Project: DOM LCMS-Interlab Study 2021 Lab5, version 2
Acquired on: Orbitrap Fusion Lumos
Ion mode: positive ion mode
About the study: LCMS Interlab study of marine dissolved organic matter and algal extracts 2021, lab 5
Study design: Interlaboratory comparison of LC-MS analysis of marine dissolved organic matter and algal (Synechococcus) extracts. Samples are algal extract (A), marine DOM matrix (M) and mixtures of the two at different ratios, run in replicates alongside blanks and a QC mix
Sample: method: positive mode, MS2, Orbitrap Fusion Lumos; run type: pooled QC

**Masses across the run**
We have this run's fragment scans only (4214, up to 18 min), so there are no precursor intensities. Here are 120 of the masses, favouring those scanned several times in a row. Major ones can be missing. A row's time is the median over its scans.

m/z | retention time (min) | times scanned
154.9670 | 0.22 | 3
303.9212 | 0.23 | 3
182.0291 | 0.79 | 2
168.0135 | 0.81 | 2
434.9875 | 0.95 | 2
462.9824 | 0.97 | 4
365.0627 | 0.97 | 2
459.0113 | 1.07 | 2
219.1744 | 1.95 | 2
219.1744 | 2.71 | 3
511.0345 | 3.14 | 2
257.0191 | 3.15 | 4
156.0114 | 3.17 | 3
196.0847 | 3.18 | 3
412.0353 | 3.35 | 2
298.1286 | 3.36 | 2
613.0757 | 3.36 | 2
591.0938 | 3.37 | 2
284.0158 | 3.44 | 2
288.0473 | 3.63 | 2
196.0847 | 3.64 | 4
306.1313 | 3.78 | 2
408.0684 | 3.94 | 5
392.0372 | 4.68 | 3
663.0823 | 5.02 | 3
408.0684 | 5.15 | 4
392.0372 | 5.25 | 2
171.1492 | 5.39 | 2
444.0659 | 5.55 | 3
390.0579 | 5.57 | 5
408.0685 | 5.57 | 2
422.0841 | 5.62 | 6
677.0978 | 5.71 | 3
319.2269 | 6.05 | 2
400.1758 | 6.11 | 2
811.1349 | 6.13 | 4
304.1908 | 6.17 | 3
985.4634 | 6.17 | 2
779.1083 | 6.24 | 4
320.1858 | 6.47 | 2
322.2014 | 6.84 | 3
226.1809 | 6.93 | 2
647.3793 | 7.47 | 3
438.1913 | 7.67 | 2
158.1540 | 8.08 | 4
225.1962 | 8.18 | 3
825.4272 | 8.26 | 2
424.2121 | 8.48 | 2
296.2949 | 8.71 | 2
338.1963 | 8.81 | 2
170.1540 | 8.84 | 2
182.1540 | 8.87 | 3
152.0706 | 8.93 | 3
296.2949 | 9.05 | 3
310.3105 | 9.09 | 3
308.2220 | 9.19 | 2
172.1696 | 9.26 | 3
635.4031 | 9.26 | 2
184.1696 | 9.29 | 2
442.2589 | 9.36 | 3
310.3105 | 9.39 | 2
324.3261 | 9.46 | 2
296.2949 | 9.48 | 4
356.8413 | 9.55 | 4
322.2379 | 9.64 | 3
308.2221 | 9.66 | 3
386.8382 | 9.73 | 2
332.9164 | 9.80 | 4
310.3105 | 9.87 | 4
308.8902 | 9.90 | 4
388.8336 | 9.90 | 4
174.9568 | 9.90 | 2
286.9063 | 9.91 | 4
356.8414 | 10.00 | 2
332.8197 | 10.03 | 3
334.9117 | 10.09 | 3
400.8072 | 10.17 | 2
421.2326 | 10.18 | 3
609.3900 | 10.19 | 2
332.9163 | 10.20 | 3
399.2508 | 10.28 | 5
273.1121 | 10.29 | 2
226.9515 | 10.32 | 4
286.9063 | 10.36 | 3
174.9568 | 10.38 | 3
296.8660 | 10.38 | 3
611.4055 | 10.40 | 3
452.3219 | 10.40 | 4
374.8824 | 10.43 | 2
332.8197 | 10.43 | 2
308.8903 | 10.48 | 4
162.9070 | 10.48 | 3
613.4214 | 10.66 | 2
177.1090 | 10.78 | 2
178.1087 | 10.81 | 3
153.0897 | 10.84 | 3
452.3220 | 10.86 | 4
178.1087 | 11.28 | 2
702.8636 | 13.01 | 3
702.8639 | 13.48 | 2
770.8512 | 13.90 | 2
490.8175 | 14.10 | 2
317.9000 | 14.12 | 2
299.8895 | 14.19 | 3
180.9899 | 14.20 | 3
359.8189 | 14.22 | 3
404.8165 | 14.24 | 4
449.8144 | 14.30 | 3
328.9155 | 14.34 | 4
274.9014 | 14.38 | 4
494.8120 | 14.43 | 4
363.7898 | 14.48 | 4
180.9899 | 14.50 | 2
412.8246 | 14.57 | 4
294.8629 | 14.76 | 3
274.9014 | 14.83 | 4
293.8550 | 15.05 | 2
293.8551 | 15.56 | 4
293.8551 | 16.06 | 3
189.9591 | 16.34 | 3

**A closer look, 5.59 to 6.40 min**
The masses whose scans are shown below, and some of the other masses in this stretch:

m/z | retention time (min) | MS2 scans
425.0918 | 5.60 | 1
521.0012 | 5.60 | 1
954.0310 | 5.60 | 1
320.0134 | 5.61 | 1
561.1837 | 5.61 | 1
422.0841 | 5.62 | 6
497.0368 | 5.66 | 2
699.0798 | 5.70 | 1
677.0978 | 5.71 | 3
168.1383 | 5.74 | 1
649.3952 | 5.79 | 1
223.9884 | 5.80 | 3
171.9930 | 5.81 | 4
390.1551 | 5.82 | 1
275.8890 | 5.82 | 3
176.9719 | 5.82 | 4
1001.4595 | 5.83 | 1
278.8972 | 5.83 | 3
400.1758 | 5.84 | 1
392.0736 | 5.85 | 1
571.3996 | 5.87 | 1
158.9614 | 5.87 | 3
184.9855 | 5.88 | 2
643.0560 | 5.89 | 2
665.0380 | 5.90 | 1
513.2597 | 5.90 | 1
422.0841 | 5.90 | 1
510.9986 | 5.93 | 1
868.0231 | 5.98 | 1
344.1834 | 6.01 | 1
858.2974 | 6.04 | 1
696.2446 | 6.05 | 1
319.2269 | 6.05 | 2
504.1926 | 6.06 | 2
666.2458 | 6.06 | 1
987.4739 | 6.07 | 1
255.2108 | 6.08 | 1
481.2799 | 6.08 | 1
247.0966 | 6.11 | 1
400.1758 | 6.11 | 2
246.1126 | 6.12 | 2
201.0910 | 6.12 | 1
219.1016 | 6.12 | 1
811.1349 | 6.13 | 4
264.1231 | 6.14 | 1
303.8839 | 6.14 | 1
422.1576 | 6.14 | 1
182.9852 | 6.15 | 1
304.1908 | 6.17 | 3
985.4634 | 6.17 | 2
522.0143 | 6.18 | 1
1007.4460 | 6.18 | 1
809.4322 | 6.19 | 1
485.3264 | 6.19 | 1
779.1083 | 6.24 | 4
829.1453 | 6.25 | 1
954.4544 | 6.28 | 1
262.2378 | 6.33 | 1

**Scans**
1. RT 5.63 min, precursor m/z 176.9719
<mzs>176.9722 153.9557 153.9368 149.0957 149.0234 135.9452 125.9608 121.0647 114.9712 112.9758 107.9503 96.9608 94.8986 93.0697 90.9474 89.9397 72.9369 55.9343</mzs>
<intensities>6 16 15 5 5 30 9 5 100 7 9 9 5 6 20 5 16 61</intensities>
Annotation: Reads as inorganic or metal-containing ion. Confidence 0.80.

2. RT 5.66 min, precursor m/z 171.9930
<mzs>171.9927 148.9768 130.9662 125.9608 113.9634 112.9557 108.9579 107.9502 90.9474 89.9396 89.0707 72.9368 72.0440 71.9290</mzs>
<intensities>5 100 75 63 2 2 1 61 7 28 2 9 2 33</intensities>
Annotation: Reads as inorganic or metal-containing ion. Confidence 0.80.

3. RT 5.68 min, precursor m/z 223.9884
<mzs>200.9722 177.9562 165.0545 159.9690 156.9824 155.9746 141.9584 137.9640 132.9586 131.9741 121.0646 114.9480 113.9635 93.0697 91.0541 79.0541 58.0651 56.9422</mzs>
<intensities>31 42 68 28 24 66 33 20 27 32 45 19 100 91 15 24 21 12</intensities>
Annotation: Reads as inorganic or metal-containing ion. Confidence 0.80.

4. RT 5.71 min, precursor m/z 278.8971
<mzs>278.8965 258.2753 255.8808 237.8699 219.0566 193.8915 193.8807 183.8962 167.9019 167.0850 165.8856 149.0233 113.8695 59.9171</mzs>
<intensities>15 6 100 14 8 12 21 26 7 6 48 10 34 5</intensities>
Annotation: Reads as inorganic or metal-containing ion. Confidence 0.80.

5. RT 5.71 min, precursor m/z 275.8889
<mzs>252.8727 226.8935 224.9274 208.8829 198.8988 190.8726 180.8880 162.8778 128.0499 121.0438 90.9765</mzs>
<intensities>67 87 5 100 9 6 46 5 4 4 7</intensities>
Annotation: Reads as inorganic or metal-containing ion. Confidence 0.80.

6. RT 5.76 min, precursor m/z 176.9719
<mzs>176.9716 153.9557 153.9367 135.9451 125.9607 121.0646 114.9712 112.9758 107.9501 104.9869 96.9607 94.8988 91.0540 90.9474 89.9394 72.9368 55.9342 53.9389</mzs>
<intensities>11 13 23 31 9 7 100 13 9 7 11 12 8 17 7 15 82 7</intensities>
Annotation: Reads as inorganic or metal-containing ion. Confidence 0.80.

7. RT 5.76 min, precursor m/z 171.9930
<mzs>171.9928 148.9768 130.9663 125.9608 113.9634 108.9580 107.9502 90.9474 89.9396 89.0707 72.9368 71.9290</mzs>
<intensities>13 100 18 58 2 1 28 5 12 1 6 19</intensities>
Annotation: Reads as inorganic or metal-containing ion. Confidence 0.80.

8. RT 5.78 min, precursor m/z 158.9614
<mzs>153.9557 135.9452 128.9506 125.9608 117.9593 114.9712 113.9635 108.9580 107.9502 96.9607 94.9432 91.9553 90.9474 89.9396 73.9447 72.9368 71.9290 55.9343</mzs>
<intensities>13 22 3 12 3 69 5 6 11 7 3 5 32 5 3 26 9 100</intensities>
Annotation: Reads as salt cluster ion. Confidence 0.80.

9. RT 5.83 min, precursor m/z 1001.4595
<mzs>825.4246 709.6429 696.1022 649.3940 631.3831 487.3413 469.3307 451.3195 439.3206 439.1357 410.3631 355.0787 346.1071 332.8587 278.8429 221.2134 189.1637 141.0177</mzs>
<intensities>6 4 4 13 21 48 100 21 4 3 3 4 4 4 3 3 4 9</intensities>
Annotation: Tentatively CC1(C(=O)OC2OC(CO)C(O)C(O)C2O)CCC2(C)CCC3(C)C(=CC(=O)C4C5(C)CCC(OC6OC(C(=O)O)C(O)C(O)C6OC6OC(C(=O)O)C(O)C(O)C6O)C(C)(CO)C5CCC43C)C2C1 or a related isomer (C48H72O22, [M+H]+). Confidence 0.52. Likely class: Prenol lipids.
Peaks:
  m/z 825.4246 C42H65O16+ loss of C6H8O6
  m/z 649.3940 C36H57O10+
  m/z 631.3831 C36H55O9+
  m/z 487.3413 C30H47O5+
  m/z 469.3307 C30H45O4+
  m/z 451.3195 C30H43O3+
  m/z 141.0177 C6H5O4+
Structure candidates for C48H72O22 [M+H]+, most likely first:
  CC1(C(=O)OC2OC(CO)C(O)C(O)C2O)CCC2(C)CCC3(C)C(=CC(=O)C4C5(C)CCC(OC6OC(C(=O)O)C(O)C(O)C6OC6OC(C(=O)O)C(O)C(O)C6O)C(C)(CO)C5CCC43C)C2C1: 17%
  not listed: 83%

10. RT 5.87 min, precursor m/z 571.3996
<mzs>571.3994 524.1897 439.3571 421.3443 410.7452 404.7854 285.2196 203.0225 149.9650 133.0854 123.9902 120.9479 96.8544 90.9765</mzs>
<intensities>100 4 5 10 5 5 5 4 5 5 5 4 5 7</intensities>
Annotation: Best ion formula, uncertain: C35H55O6+.

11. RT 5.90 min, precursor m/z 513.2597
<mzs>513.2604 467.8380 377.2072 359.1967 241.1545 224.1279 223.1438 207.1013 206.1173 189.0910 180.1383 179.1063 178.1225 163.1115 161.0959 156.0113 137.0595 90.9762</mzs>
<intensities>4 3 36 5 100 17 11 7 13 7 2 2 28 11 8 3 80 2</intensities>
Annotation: C28H37N2O7+; most likely C28H36N2O7 as [M+H]+. No structure assigned. Confidence 0.88.
Peaks:
  m/z 513.2604 C28H37N2O7+ precursor
  m/z 377.2072 C20H29N2O5+ loss of C8H8O2
  m/z 359.1967 C20H27N2O4+ loss of C8H10O3
  m/z 241.1545 C12H21N2O3+
  m/z 224.1279 C12H18NO3+
  m/z 223.1438 C12H19N2O2+
  m/z 207.1013 C12H15O3+
  m/z 206.1173 C12H16NO2+
  m/z 189.0910 C12H13O2+
  m/z 178.1225 C11H16NO+
  m/z 163.1115 C11H15O+
  m/z 161.0959 C11H13O+
  m/z 137.0595 C8H9O2+

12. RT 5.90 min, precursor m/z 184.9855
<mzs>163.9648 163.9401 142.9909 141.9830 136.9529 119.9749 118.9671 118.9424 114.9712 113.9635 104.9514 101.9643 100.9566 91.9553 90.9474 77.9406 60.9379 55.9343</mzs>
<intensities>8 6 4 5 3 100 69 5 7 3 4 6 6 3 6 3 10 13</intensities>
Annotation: Reads as inorganic or metal-containing ion. Confidence 0.80.

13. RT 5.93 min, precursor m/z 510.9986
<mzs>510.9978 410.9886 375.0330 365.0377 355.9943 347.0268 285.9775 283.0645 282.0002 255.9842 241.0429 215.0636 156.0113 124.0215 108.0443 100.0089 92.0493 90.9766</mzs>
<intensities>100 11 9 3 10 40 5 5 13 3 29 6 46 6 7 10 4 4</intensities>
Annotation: Low-mass fragments fit 108.0443 C6H6NO+, 92.0493 C6H6N+.

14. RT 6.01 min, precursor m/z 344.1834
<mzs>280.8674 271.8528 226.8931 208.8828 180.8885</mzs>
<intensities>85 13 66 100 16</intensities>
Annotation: Best ion formula, uncertain: C18H27NNaO4+. This ion alone may not settle the call. Much of the strong signal is not assigned to this ion.

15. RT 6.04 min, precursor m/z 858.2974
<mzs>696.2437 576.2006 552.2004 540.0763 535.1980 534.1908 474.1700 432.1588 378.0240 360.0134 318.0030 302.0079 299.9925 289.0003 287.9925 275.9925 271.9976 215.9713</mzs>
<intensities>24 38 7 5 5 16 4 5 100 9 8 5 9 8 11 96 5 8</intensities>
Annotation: Losses from the precursor: C6H10O5 to 696.2437, C12H20O10 to 534.1908.

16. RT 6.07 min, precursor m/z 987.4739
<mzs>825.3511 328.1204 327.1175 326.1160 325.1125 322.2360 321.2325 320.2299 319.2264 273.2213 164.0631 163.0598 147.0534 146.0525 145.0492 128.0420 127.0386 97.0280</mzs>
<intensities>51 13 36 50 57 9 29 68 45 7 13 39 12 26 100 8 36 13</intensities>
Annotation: Low-mass fragments fit 163.0598 C6H11O5+, 145.0492 C6H9O4+, 127.0386 C6H7O3+, 97.0280 C5H5O2+. Possible markers: 163.0598 (hexose oxonium).

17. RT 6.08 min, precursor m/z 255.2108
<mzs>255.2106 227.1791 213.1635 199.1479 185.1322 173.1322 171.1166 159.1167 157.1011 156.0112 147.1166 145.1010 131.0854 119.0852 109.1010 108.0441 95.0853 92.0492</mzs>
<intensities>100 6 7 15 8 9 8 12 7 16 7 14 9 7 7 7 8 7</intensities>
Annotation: Composition C19H27+; not identified further. Confidence 1.00.
Peaks:
  m/z 255.2106 C19H27+ precursor
  m/z 227.1791 C17H23+ loss of C2H4
  m/z 213.1635 C16H21+ loss of C3H6
  m/z 199.1479 C15H19+ loss of C4H8
  m/z 185.1322 C14H17+ loss of C5H10
  m/z 173.1322 C13H17+ loss of C6H10
  m/z 171.1166 C13H15+ loss of C6H12
  m/z 159.1167 C12H15+ loss of C7H12
  m/z 157.1011 C12H13+ loss of C7H14
  m/z 147.1166 C11H15+ loss of C8H12
  m/z 145.1010 C11H13+ loss of C8H14
  m/z 131.0854 C10H11+ loss of C9H16
  m/z 119.0852 C9H11+ loss of C10H16
  m/z 109.1010 C8H13+ loss of C11H14
  m/z 95.0853 C7H11+ loss of C12H16

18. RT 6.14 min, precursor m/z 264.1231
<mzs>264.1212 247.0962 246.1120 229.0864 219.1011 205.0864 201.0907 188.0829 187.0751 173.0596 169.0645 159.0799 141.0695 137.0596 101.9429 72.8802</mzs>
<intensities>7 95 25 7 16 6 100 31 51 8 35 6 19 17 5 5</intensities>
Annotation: Composition C14H18NO4+; not identified further. Confidence 1.00.
Peaks:
  m/z 264.1212 C14H18NO4+ precursor
  m/z 247.0962 C14H15O4+ loss of NH3
  m/z 246.1120 C14H16NO3+ loss of H2O
  m/z 229.0864 C14H13O3+ loss of H2O + NH3
  m/z 219.1011 C13H15O3+ loss of CH3NO
  m/z 205.0864 C12H13O3+ loss of C2H5NO
  m/z 201.0907 C13H13O2+ loss of CH5NO2
  m/z 188.0829 C12H12O2+•
  m/z 187.0751 C12H11O2+ loss of C2H7NO2
  m/z 173.0596 C11H9O2+ loss of C3H9NO2
  m/z 169.0645 C12H9O+
  m/z 159.0799 C11H11O+ loss of C3H7NO3
  m/z 141.0695 C11H9+ loss of C3H9NO4
  m/z 137.0596 C8H9O2+ loss of C6H9NO2

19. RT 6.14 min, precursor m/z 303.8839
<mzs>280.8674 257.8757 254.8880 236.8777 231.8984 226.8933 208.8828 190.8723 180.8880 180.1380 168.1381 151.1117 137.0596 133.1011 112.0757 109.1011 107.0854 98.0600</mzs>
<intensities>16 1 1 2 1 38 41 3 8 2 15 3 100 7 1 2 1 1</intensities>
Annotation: Reads as inorganic or metal-containing ion. A better scan would help confirm this. Confidence 0.78.

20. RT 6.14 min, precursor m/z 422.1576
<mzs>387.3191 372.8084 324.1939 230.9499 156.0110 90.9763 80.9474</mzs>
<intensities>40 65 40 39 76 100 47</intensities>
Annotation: Composition C22H25NNaO6+; not identified further. This ion alone may not settle the call. Much of the strong signal is not assigned to this ion.

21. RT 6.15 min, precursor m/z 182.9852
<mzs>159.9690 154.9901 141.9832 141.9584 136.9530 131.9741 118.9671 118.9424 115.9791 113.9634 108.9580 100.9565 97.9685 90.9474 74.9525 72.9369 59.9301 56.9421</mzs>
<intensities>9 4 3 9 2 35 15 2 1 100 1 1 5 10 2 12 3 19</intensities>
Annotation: Reads as inorganic or metal-containing ion. Confidence 0.80.

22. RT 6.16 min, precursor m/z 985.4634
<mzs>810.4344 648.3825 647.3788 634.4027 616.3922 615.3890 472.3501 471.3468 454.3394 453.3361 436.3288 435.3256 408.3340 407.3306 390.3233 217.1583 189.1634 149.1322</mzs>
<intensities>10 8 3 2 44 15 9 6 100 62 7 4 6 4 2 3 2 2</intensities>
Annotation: Composition C48H73O21+; not identified further.

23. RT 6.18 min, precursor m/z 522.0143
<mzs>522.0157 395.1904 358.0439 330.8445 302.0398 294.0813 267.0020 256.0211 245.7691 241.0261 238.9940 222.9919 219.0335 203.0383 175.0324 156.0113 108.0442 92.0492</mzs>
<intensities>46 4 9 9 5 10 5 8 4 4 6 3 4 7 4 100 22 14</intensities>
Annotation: Low-mass fragments fit 108.0442 C6H6NO+, 92.0492 C6H6N+.

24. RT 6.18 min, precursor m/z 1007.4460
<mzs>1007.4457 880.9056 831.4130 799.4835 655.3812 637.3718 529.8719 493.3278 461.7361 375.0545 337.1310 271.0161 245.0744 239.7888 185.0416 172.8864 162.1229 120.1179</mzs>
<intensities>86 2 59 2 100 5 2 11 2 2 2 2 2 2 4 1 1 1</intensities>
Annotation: Tentatively CC1(C(=O)OC2OC(CO)C(O)C(O)C2O)CCC2(C)CCC3(C)C(=CC(=O)C4C5(C)CCC(OC6OC(C(=O)O)C(O)C(O)C6OC6OC(C(=O)O)C(O)C(O)C6O)C(C)(C)C5CCC43C)C2C1 or a related isomer (C48H72O21, [M+Na]+). Confidence 0.52.
Peaks:
  m/z 1007.4457 C48H72NaO21+ precursor
  m/z 831.4130 C42H64NaO15+ loss of C6H8O6
  m/z 493.3278 C30H46NaO4+
Structure candidates for C48H72O21 [M+Na]+, most likely first:
  CC1(C(=O)OC2OC(CO)C(O)C(O)C2O)CCC2(C)CCC3(C)C(=CC(=O)C4C5(C)CCC(OC6OC(C(=O)O)C(O)C(O)C6OC6OC(C(=O)O)C(O)C(O)C6O)C(C)(C)C5CCC43C)C2C1: 43%
  not listed: 57%

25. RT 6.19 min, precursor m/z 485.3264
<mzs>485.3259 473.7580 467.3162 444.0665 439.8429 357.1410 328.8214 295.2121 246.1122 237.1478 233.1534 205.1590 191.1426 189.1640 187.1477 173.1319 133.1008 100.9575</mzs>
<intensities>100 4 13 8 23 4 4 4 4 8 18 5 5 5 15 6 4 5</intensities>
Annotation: C30H45O5+; most likely C30H44O5 as [M+H]+. No structure assigned.

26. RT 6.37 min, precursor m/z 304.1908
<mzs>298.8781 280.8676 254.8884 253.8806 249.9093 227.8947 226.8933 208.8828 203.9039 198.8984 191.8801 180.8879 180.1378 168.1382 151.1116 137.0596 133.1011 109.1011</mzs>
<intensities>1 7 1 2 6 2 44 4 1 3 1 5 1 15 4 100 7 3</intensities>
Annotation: Low-mass fragments fit 168.1382 C10H18NO+, 137.0596 C8H9O2+, 133.1011 C10H13+.

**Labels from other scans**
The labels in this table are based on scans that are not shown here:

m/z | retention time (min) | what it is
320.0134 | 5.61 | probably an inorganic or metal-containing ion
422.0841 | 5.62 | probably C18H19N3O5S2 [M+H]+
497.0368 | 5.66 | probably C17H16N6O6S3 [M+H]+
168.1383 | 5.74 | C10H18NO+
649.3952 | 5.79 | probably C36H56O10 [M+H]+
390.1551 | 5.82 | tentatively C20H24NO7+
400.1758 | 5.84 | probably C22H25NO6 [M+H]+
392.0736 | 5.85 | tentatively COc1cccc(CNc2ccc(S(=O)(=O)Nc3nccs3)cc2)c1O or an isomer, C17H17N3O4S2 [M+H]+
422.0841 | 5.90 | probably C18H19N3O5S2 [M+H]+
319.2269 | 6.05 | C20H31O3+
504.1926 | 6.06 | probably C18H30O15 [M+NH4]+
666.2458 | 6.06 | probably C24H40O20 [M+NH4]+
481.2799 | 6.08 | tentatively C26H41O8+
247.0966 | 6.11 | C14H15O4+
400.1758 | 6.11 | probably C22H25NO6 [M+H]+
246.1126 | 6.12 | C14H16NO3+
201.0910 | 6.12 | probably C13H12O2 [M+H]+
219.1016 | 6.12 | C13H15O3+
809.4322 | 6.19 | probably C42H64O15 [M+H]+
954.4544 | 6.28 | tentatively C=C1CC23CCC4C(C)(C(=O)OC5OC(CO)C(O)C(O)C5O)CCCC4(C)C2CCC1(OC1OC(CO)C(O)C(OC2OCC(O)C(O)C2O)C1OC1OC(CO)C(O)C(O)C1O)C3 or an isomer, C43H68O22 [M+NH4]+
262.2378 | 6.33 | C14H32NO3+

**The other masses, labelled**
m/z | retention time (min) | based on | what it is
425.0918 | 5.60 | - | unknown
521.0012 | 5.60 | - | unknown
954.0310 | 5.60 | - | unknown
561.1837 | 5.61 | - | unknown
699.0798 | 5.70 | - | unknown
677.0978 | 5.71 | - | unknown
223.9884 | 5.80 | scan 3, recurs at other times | probably an inorganic or metal-containing ion (perhaps background, or a peak's tail)
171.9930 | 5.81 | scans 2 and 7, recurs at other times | probably an inorganic or metal-containing ion (perhaps background, or a peak's tail)
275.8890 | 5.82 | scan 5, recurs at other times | probably an inorganic or metal-containing ion (perhaps background, or a peak's tail)
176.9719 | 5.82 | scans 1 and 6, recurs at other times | probably an inorganic or metal-containing ion (perhaps background, or a peak's tail)
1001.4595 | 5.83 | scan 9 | tentatively CC1(C(=O)OC2OC(CO)C(O)C(O)C2O)CCC2(C)CCC3(C)C(=CC(=O)C4C5(C)CCC(OC6OC(C(=O)O)C(O)C(O)C6OC6OC(C(=O)O)C(O)C(O)C6O)C(C)(CO)C5CCC43C)C2C1 or an isomer, C48H72O22 [M+H]+
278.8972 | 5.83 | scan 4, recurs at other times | probably an inorganic or metal-containing ion (perhaps background, or a peak's tail)
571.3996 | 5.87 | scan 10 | tentatively C35H55O6+
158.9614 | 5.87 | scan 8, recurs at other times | probably a salt cluster ion (perhaps background, or a peak's tail)
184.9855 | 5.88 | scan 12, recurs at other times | probably an inorganic or metal-containing ion (perhaps background, or a peak's tail)
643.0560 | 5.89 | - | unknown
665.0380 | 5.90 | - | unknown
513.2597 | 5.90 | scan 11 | probably C28H36N2O7 [M+H]+
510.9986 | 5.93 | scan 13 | unknown
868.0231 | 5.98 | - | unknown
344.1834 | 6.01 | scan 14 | tentatively C18H27NNaO4+ (the spectrum may be mixed)
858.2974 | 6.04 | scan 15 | unknown
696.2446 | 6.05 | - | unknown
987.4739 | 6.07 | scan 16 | unknown
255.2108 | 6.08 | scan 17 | C19H27+
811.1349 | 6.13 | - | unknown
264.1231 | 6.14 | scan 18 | C14H18NO4+
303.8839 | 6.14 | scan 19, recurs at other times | probably an inorganic or metal-containing ion (perhaps background, or a peak's tail)
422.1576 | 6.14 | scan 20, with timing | probably [M+Na]+ of the molecule that gives 400.1758 (C22H25NO6)
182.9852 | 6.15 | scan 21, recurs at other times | probably an inorganic or metal-containing ion (perhaps background, or a peak's tail)
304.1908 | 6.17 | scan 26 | unknown
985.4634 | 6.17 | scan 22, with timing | probably [M+H]+ of the molecule that gives 1007.4460 (C48H72O21)
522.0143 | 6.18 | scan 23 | unknown
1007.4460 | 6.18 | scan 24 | tentatively CC1(C(=O)OC2OC(CO)C(O)C(O)C2O)CCC2(C)CCC3(C)C(=CC(=O)C4C5(C)CCC(OC6OC(C(=O)O)C(O)C(O)C6OC6OC(C(=O)O)C(O)C(O)C6O)C(C)(C)C5CCC43C)C2C1 or an isomer, C48H72O21 [M+Na]+
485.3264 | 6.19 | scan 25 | probably C30H44O5 [M+H]+
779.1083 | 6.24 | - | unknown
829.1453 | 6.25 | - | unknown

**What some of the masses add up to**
- At 6.11 min, 2 masses probably come from one molecule, C22H25NO6: 400.1758 [M+H]+ and 422.1576 [M+Na]+.
- At 6.18 min, 2 masses probably come from one molecule, tentatively CC1(C(=O)OC2OC(CO)C(O)C(O)C2O)CCC2(C)CCC3(C)C(=CC(=O)C4C5(C)CCC(OC6OC(C(=O)O)C(O)C(O)C6OC6OC(C(=O)O)C(O)C(O)C6O)C(C)(C)C5CCC43C)C2C1 or an isomer (C48H72O21): 1007.4460 [M+Na]+ and 985.4634 [M+H]+.